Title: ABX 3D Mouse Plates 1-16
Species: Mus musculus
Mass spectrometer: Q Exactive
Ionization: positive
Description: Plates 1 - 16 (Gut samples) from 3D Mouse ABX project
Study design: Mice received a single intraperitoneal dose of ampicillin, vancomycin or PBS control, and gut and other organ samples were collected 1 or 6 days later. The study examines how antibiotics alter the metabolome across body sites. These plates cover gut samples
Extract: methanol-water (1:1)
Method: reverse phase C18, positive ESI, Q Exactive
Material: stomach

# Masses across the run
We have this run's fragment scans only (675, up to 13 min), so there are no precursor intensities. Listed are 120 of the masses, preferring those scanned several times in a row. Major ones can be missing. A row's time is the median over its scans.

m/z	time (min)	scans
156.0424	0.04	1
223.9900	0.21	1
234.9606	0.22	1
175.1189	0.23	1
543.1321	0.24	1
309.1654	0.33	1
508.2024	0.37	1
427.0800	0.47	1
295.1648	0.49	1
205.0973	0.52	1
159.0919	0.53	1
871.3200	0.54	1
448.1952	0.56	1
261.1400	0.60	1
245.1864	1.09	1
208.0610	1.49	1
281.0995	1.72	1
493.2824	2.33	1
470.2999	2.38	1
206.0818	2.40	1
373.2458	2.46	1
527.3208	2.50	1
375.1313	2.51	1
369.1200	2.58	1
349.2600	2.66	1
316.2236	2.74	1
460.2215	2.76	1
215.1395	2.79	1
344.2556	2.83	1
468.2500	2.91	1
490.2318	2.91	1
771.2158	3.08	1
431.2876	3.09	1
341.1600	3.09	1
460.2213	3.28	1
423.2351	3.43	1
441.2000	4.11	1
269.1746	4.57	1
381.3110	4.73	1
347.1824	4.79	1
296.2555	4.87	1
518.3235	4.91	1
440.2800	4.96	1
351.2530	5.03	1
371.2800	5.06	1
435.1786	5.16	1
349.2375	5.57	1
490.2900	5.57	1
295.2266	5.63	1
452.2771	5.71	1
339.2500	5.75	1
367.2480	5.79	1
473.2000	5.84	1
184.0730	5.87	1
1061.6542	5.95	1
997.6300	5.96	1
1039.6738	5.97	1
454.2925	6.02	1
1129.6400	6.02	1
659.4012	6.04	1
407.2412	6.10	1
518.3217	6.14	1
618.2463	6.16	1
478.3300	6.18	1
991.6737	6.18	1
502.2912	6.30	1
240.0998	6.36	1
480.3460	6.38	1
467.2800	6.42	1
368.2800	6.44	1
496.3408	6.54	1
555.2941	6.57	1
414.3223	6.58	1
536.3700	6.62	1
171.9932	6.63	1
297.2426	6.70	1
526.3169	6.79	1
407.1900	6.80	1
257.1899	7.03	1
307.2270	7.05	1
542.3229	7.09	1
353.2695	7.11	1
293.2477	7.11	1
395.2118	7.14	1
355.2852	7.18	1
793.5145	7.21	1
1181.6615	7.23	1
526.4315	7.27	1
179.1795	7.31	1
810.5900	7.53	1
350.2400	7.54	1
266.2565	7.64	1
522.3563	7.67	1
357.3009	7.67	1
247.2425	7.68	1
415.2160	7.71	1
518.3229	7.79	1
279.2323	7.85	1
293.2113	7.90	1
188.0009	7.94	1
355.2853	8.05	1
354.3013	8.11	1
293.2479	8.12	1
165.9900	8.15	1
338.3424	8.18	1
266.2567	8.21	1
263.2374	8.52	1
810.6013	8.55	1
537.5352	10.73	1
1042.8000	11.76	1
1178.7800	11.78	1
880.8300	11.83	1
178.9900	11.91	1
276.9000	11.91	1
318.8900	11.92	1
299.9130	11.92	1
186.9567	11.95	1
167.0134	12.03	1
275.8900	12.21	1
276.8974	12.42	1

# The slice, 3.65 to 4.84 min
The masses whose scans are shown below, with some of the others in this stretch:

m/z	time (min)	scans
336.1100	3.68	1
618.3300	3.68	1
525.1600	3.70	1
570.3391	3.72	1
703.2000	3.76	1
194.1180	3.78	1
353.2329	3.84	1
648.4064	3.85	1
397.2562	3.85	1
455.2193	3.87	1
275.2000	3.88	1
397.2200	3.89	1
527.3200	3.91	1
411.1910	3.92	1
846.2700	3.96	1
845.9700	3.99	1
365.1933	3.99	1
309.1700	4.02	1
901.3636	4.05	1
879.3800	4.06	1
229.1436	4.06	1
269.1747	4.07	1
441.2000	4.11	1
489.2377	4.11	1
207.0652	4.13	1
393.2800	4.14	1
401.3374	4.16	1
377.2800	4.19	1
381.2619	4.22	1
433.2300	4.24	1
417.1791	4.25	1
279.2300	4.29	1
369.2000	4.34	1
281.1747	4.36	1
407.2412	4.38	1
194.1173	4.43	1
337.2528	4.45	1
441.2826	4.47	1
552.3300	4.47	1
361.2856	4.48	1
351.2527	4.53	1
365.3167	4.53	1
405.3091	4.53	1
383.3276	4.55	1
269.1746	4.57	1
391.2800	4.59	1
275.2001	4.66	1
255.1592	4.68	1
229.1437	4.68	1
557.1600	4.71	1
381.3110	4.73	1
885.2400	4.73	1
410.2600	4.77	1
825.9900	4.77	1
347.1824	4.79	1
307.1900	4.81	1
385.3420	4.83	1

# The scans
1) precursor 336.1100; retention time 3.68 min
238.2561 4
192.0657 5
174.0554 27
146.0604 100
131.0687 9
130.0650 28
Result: The ion is C16H18NO7+. Confidence 1.00.
Peak formulas, by exact mass:
  192.0657: C10H10NO3+
  174.0554: C10H8NO2+
  146.0604: C9H8NO+
  130.0650: C9H8N+
Ranked candidates for C16H19NO8 [M+H-H2O]+:
  2-oxindole-3-acetyl-glucose, O=C(CC1C(=O)Nc2ccccc21)OC1OC(CO)C(O)C(O)C1O: 8%
  O=C(CC1C(=O)Nc2ccccc21)OCC1OC(O)C(O)C(O)C1O (in silico): 5%
  none of these: 87%

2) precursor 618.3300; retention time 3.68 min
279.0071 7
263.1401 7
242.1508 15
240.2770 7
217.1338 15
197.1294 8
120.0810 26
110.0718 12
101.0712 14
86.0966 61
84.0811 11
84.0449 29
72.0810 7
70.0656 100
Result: The ion is C29H44N7O8+. Confidence 0.95. Class: Polypeptides.
Peak formulas, by exact mass:
  263.1401: C14H19N2O3+
  242.1508: C11H20N3O3+
  217.1338: C13H17N2O+
  197.1294: C10H17N2O2+
  120.0810: C8H10N+
  110.0718: C5H8N3+
  101.0712: C4H9N2O+
  86.0966: C5H12N+
  84.0811: C5H10N+
  84.0449: C4H6NO+
  72.0810: C4H10N+
  70.0656: C4H8N+

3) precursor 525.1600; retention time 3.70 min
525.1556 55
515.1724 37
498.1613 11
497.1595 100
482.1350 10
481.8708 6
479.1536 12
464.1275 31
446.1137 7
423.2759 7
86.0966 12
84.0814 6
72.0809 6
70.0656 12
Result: Mass differences fit CH2O2 to 479.1536. Low-mass fragments fit 86.0966 C5H12N+, 84.0814 C5H10N+, 72.0809 C4H10N+, 70.0656 C4H8N+.

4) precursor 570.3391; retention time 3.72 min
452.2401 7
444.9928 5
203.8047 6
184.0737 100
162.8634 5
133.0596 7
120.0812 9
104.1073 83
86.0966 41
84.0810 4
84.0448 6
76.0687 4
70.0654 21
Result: Tentatively the lipid LPC 18:1;O3 (C26H52NO10P, [M+H]+). Confidence 0.92.
Peak formulas, by exact mass:
  452.2401: C20H39NO8P+
  184.0737: C5H15NO4P+
  120.0812: C8H10N+
  104.1073: C5H14NO+
  86.0966: C5H12N+
  84.0810: C5H10N+
  84.0448: C4H6NO+
  70.0654: C4H8N+

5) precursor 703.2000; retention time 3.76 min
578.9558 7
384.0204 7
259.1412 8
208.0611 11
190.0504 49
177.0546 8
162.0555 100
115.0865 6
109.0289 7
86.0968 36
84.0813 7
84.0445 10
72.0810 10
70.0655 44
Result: Low-mass fragments fit 115.0865 C5H11N2O+, 109.0289 C6H5O2+, 86.0968 C5H12N+, 84.0813 C5H10N+, 84.0445 C4H6NO+, 72.0810 C4H10N+, 70.0655 C4H8N+. Tentative formulas, best first: C32H35N2O16+, score 0.25.

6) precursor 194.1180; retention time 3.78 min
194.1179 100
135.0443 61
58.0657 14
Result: [M]+ of C11H16NO2; best candidate, uncertain: (4-carboxyphenyl)methyl-trimethylazanium, C[N+](C)(C)Cc1ccc(C(=O)O)cc1. Confidence 0.58.
Peak formulas, by exact mass:
  194.1179: precursor
  135.0443: C8H7O2+ (C3H9N lost)
  58.0657: C3H8N+
Ranked candidates for C11H16NO2 [M]+:
  (4-carboxyphenyl)methyl-trimethylazanium, C[N+](C)(C)Cc1ccc(C(=O)O)cc1: 58%
  (3-carboxyphenyl)methyl-trimethylazanium, C[N+](C)(C)Cc1cccc(C(=O)O)c1: 6%
  none of these: 36%

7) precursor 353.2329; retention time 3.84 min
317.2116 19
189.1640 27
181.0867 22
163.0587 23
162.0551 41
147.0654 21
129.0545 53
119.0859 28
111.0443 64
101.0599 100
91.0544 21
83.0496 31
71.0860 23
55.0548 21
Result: The ion is C20H33O5+. Confidence 1.00.
Peak formulas, by exact mass:
  317.2116: C20H29O3+ (2 H2O lost)
  189.1640: C14H21+
  181.0867: C10H13O3+
  147.0654: C6H11O4+
  129.0545: C6H9O3+
  119.0859: C9H11+
  111.0443: C6H7O2+
  101.0599: C5H9O2+
  91.0544: C7H7+
  83.0496: C5H7O+
  71.0860: C5H11+
  55.0548: C4H7+

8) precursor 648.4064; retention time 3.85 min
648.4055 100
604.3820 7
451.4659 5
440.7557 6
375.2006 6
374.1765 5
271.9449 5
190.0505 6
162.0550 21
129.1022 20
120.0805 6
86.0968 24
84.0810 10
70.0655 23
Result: Likely formula C30H55N7O7 ([M+Na]+, ion C30H55N7NaO7+). Confidence 0.92. Class: Carboxylic acids and derivatives. Another ion of the same compound would help confirm this.
Peak formulas, by exact mass:
  648.4055: precursor
  374.1765: C11H25N7NaO6+
  190.0505: C10H8NO3+
  162.0550: C9H8NO2+
  129.1022: C6H13N2O+
  120.0805: C8H10N+
  86.0968: C5H12N+
  84.0810: C5H10N+
  70.0655: C4H8N+

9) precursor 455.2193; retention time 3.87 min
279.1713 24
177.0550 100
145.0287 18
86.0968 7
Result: Likely formula C25H30N2O6 ([M+H]+, ion C25H31N2O6+). Confidence 1.00. Class: Cinnamic acids and derivatives.
Peak formulas, by exact mass:
  279.1713: C15H23N2O3+
  177.0550: C10H9O3+
  145.0287: C9H5O2+
  86.0968: C5H12N+
Ranked candidates for C25H30N2O6 [M+H]+:
  COc1cc(C=CC(=O)NCCCCCNC(=O)C=Cc2ccc(O)c(OC)c2)ccc1O (in silico): 21%
  none of these: 79%

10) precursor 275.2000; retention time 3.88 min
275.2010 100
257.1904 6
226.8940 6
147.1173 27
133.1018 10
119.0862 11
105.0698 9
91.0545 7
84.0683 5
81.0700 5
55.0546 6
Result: The ion is C18H27O2+. Confidence 1.00. Class: Fatty Acyls.
Peak formulas, by exact mass:
  275.2010: precursor
  257.1904: C18H25O+ (H2O lost)
  147.1173: C11H15+
  133.1018: C10H13+
  119.0862: C9H11+
  105.0698: C8H9+
  91.0545: C7H7+
  81.0700: C6H9+
  55.0546: C4H7+

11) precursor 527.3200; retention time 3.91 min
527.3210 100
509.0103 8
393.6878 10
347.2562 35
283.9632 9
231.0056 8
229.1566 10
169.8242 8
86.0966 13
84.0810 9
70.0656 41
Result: Likely formula C27H44N4O5 ([M+Na]+, ion C27H44N4NaO5+). Another ion of the same compound would help confirm this. Confidence 0.75.
Peak formulas, by exact mass:
  527.3210: precursor
  229.1566: C14H22NaO+
  86.0966: C5H12N+
  84.0810: C5H10N+
  70.0656: C4H8N+

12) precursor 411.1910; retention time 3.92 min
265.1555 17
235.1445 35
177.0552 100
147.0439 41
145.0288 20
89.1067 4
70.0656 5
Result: [M+H]+ of C23H26N2O5, probably COc1cc(C=CC(=O)NCCCCNC(=O)C=Cc2ccc(O)cc2)ccc1O. Confidence 0.72. Class: Cinnamic acids and derivatives.
Peak formulas, by exact mass:
  265.1555: C14H21N2O3+
  235.1445: C13H19N2O2+
  177.0552: C10H9O3+ feruloyl acylium
  147.0439: C9H7O2+ coumaroyl acylium
  145.0288: C9H5O2+
  89.1067: C4H13N2+
  70.0656: C4H8N+
Ranked candidates for C23H26N2O5 [M+H]+:
  COc1cc(C=CC(=O)NCCCCNC(=O)C=Cc2ccc(O)cc2)ccc1O: 72%
  Coumaroyl feruloylputrescine, COc1cc(C=CC(=O)N(CCCCN)C(=O)C=Cc2ccc(O)cc2)ccc1O: 4%
  none of these: 24%

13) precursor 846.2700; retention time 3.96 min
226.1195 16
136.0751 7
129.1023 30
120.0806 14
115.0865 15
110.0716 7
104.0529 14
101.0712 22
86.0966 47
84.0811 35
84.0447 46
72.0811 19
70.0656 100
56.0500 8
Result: Low-mass fragments fit 120.0806 C8H10N+, 115.0865 C5H11N2O+, 101.0712 C4H9N2O+, 86.0966 C5H12N+, 84.0811 C5H10N+, 84.0447 C4H6NO+, 72.0811 C4H10N+, 70.0656 C4H8N+, 56.0500 C3H6N+.

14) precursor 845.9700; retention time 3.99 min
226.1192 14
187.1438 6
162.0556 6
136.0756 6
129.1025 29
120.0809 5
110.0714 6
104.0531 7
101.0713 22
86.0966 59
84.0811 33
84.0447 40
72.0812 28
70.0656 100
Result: Low-mass fragments fit 120.0809 C8H10N+, 110.0714 C5H8N3+, 101.0713 C4H9N2O+, 86.0966 C5H12N+, 84.0811 C5H10N+, 84.0447 C4H6NO+, 72.0812 C4H10N+, 70.0656 C4H8N+.

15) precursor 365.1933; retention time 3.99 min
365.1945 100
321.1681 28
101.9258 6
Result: Best ion formula, uncertain: C18H30NaO6+. A better scan would help confirm this. Confidence 0.77.
Peak formulas, by exact mass:
  365.1945: precursor
  321.1681: C16H26NaO5+ (C2H4O lost)

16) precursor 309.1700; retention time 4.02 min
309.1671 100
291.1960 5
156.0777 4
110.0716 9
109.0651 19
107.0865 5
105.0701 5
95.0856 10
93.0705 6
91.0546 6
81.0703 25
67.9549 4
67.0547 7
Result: Tentative formulas, best first: C17H25O5+, score 0.77. The first would be C17H24O5 as [M+H]+. Under C17H25O5+: peaks explained: 109.0651 C7H9O+, 107.0865 C8H11+, 105.0701 C8H9+, 95.0856 C7H11+, 93.0705 C7H9+, 91.0546 C7H7+, 81.0703 C6H9+, 67.0547 C5H7+.

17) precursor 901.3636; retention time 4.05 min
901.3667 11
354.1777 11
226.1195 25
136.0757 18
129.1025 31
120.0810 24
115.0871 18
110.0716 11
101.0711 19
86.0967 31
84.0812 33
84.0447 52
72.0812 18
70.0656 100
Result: Low-mass fragments fit 120.0810 C8H10N+, 115.0871 C5H11N2O+, 101.0711 C4H9N2O+, 86.0967 C5H12N+, 84.0812 C5H10N+, 84.0447 C4H6NO+, 72.0812 C4H10N+, 70.0656 C4H8N+.

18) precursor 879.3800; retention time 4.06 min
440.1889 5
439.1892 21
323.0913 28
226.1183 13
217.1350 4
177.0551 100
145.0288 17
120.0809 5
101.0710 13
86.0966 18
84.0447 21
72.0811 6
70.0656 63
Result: Low-mass fragments fit 120.0809 C8H10N+, 101.0710 C4H9N2O+, 86.0966 C5H12N+, 84.0447 C4H6NO+, 72.0811 C4H10N+, 70.0656 C4H8N+.

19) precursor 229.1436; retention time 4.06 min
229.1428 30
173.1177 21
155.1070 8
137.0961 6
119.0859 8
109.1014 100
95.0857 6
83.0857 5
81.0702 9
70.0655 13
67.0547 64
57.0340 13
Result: Low-mass fragments fit 109.1014 C8H13+, 95.0857 C7H11+, 83.0857 C6H11+, 81.0702 C6H9+, 70.0655 C4H8N+, 67.0547 C5H7+, 57.0340 C3H5O+.

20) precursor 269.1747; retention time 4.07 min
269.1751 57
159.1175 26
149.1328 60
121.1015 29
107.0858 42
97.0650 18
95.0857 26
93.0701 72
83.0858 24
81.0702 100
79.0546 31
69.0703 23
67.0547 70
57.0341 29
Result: The ion is C15H25O4+. Confidence 1.00.
Peak formulas, by exact mass:
  269.1751: precursor
  159.1175: C12H15+
  149.1328: C11H17+
  121.1015: C9H13+
  107.0858: C8H11+
  97.0650: C6H9O+
  95.0857: C7H11+
  93.0701: C7H9+
  83.0858: C6H11+
  81.0702: C6H9+
  79.0546: C6H7+
  69.0703: C5H9+
  67.0547: C5H7+
  57.0341: C3H5O+

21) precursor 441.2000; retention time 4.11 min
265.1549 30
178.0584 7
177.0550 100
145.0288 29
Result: Level 3: C24H28N2O6 | [M+H]+ | Diferuloyl putrescine or isomer | COc1cc(C=CC(=O)NCCCCNC(=O)C=Cc2ccc(O)c(OC)c2)ccc1O. Belongs to Phenols.
Peak formulas, by exact mass:
  265.1549: C14H21N2O3+
  177.0550: C10H9O3+
  145.0288: C9H5O2+

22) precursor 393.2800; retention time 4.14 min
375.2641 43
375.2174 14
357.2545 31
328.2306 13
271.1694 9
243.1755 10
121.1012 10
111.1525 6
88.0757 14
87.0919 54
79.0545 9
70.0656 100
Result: Low-mass fragments fit 121.1012 C9H13+, 88.0757 C4H10NO+, 87.0919 C4H11N2+, 79.0545 C6H7+, 70.0656 C4H8N+.

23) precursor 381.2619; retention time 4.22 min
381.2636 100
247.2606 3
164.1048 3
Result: Best ion formula, uncertain: C20H38NaO5+. A better scan would help confirm this. Confidence 0.74.

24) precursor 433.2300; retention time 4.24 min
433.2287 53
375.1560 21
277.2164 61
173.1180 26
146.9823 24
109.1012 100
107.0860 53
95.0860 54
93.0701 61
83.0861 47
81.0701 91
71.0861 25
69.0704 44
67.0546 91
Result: Low-mass fragments fit 173.1180 C9H17O3+, 109.1012 C8H13+, 107.0860 C8H11+, 95.0860 C7H11+, 93.0701 C7H9+, 83.0861 C6H11+, 81.0701 C6H9+, 71.0861 C5H11+, 69.0704 C5H9+, 67.0546 C5H7+. Tentative formulas, best first: C18H33N4O8+, score 0.23.

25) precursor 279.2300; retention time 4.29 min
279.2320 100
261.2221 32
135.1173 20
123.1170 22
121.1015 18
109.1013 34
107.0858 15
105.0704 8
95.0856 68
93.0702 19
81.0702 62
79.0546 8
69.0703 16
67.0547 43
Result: Low-mass fragments fit 109.1013 C8H13+, 95.0856 C7H11+, 79.0546 C6H7+, 69.0703 C5H9+, 67.0547 C5H7+. Tentative formulas, best first: C16H32NaO2+, score 0.22.

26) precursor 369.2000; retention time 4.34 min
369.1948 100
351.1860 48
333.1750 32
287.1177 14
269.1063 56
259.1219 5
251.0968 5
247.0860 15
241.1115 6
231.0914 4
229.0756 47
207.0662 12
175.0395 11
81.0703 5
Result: Low-mass fragments fit 81.0703 C6H9+.

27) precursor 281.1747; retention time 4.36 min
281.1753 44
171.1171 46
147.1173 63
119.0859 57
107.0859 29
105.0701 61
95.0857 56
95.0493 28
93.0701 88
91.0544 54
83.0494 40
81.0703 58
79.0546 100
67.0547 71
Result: The ion is C16H25O4+. Confidence 1.00.
Peak formulas, by exact mass:
  281.1753: precursor
  171.1171: C13H15+
  147.1173: C11H15+
  119.0859: C9H11+
  107.0859: C8H11+
  105.0701: C8H9+
  95.0857: C7H11+
  95.0493: C6H7O+
  93.0701: C7H9+
  91.0544: C7H7+
  83.0494: C5H7O+
  81.0703: C6H9+
  79.0546: C6H7+
  67.0547: C5H7+

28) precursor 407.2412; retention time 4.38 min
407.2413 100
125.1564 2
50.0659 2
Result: Best ion formula, uncertain: C21H36NaO6+. A better scan would help confirm this.

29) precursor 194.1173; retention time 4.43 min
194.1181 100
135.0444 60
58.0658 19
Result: [M]+ of C11H16NO2; best candidate, uncertain: (4-carboxyphenyl)methyl-trimethylazanium, C[N+](C)(C)Cc1ccc(C(=O)O)cc1. Confidence 0.57.
Peak formulas, by exact mass:
  194.1181: precursor
  135.0444: C8H7O2+ (C3H9N lost)
  58.0658: C3H8N+
Ranked candidates for C11H16NO2 [M]+:
  (4-carboxyphenyl)methyl-trimethylazanium, C[N+](C)(C)Cc1ccc(C(=O)O)cc1: 57%
  (3-carboxyphenyl)methyl-trimethylazanium, C[N+](C)(C)Cc1cccc(C(=O)O)c1: 6%
  none of these: 37%

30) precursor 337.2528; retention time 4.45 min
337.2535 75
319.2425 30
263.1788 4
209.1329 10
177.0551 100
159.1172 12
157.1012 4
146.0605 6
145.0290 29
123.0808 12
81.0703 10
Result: Probably not a sample metabolite as such: calcium adduct ion, CaC18H37N2O+. Confidence 0.50.

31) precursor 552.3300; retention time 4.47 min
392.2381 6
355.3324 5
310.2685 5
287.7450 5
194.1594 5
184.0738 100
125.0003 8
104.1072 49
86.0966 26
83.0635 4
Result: Tentatively the lipid LPC 18:2;O2 (C26H50NO9P, [M+H]+). Confidence 0.90.
Peak formulas, by exact mass:
  184.0738: C5H15NO4P+
  125.0003: C2H6O4P+
  104.1072: C5H14NO+
  86.0966: C5H12N+

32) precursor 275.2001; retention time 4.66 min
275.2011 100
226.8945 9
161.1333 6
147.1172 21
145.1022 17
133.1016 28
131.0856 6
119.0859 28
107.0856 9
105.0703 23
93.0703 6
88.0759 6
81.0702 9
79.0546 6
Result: Low-mass fragments fit 161.1333 C12H17+, 147.1172 C11H15+, 145.1022 C11H13+, 133.1016 C10H13+, 131.0856 C10H11+, 119.0859 C9H11+, 107.0856 C8H11+, 105.0703 C8H9+, 93.0703 C7H9+, 81.0702 C6H9+, 79.0546 C6H7+.

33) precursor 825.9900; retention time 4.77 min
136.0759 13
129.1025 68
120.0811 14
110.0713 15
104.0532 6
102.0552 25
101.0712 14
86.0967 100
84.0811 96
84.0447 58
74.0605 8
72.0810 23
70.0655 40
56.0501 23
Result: Low-mass fragments fit 120.0811 C8H10N+, 110.0713 C5H8N3+, 102.0552 C4H8NO2+, 101.0712 C4H9N2O+, 86.0967 C5H12N+, 84.0811 C5H10N+, 84.0447 C4H6NO+, 74.0605 C3H8NO+, 72.0810 C4H10N+, 70.0655 C4H8N+, 56.0501 C3H6N+.

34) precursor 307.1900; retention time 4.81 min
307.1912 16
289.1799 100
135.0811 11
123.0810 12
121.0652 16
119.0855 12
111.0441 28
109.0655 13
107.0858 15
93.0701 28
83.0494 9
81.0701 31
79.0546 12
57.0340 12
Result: The ion is C18H27O4+. Confidence 0.99.
Peak formulas, by exact mass:
  307.1912: precursor
  289.1799: C18H25O3+ (H2O lost)
  135.0811: C9H11O+
  123.0810: C8H11O+
  121.0652: C8H9O+
  119.0855: C9H11+
  111.0441: C6H7O2+
  109.0655: C7H9O+
  107.0858: C8H11+
  93.0701: C7H9+
  83.0494: C5H7O+
  81.0701: C6H9+
  79.0546: C6H7+
  57.0340: C3H5O+

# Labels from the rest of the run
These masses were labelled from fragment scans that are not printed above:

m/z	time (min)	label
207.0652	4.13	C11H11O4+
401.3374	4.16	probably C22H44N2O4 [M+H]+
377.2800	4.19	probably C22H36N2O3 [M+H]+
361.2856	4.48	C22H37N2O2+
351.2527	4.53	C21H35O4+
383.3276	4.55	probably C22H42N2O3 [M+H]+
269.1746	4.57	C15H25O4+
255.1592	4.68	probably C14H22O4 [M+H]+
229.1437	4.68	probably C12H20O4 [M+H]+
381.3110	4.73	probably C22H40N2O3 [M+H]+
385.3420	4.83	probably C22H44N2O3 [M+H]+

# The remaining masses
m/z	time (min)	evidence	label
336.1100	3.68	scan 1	C16H18NO7+
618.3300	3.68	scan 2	C29H44N7O8+
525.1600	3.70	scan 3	unknown
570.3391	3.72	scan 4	tentatively LPC 18:1;O3, C26H52NO10P [M+H]+
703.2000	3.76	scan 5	unknown
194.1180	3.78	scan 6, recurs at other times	tentatively (4-carboxyphenyl)methyl-trimethylazanium, C11H16NO2 [M]+, usually a lab contaminant (perhaps background, or a peak's tail)
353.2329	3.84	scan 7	C20H33O5+
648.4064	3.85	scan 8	probably C30H55N7O7 [M+Na]+
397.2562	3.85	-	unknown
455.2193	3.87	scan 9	probably C25H30N2O6 [M+H]+
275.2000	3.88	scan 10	C18H27O2+
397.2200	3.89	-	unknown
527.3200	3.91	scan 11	probably C27H44N4O5 [M+Na]+
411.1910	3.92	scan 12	likely COc1cc(C=CC(=O)NCCCCNC(=O)C=Cc2ccc(O)cc2)ccc1O, C23H26N2O5 [M+H]+
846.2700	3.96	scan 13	unknown
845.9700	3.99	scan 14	unknown
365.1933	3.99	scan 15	tentatively C18H30NaO6+
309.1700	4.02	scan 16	unknown
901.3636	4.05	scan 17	unknown
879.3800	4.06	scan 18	unknown
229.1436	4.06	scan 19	unknown
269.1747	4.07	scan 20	C15H25O4+
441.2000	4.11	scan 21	tentatively Diferuloyl putrescine or an isomer, C24H28N2O6 [M+H]+
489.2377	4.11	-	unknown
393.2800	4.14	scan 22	unknown
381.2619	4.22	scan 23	tentatively C20H38NaO5+
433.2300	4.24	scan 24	unknown
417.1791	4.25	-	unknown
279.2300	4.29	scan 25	unknown
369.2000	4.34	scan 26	unknown
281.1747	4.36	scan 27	C16H25O4+
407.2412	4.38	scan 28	tentatively C21H36NaO6+
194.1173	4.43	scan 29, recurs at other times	tentatively (4-carboxyphenyl)methyl-trimethylazanium, C11H16NO2 [M]+, usually a lab contaminant (perhaps background, or a peak's tail)
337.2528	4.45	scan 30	probably a calcium adduct ion
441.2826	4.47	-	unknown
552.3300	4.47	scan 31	tentatively LPC 18:2;O2, C26H50NO9P [M+H]+
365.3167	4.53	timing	probably [M+H-H2O]+ of the molecule that gives 383.3276 (C22H42N2O3)
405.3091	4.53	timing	probably [M+Na]+ of the molecule that gives 383.3276 (C22H42N2O3)
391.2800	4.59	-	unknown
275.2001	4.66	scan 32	unknown
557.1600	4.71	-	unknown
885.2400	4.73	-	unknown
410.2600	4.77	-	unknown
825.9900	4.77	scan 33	unknown
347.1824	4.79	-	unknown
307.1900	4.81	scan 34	C18H27O4+

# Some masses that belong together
- At 4.55 min, 3 masses probably come from one molecule, C22H42N2O3: 383.3276 [M+H]+, 405.3091 [M+Na]+ and 365.3167 [M+H-H2O]+.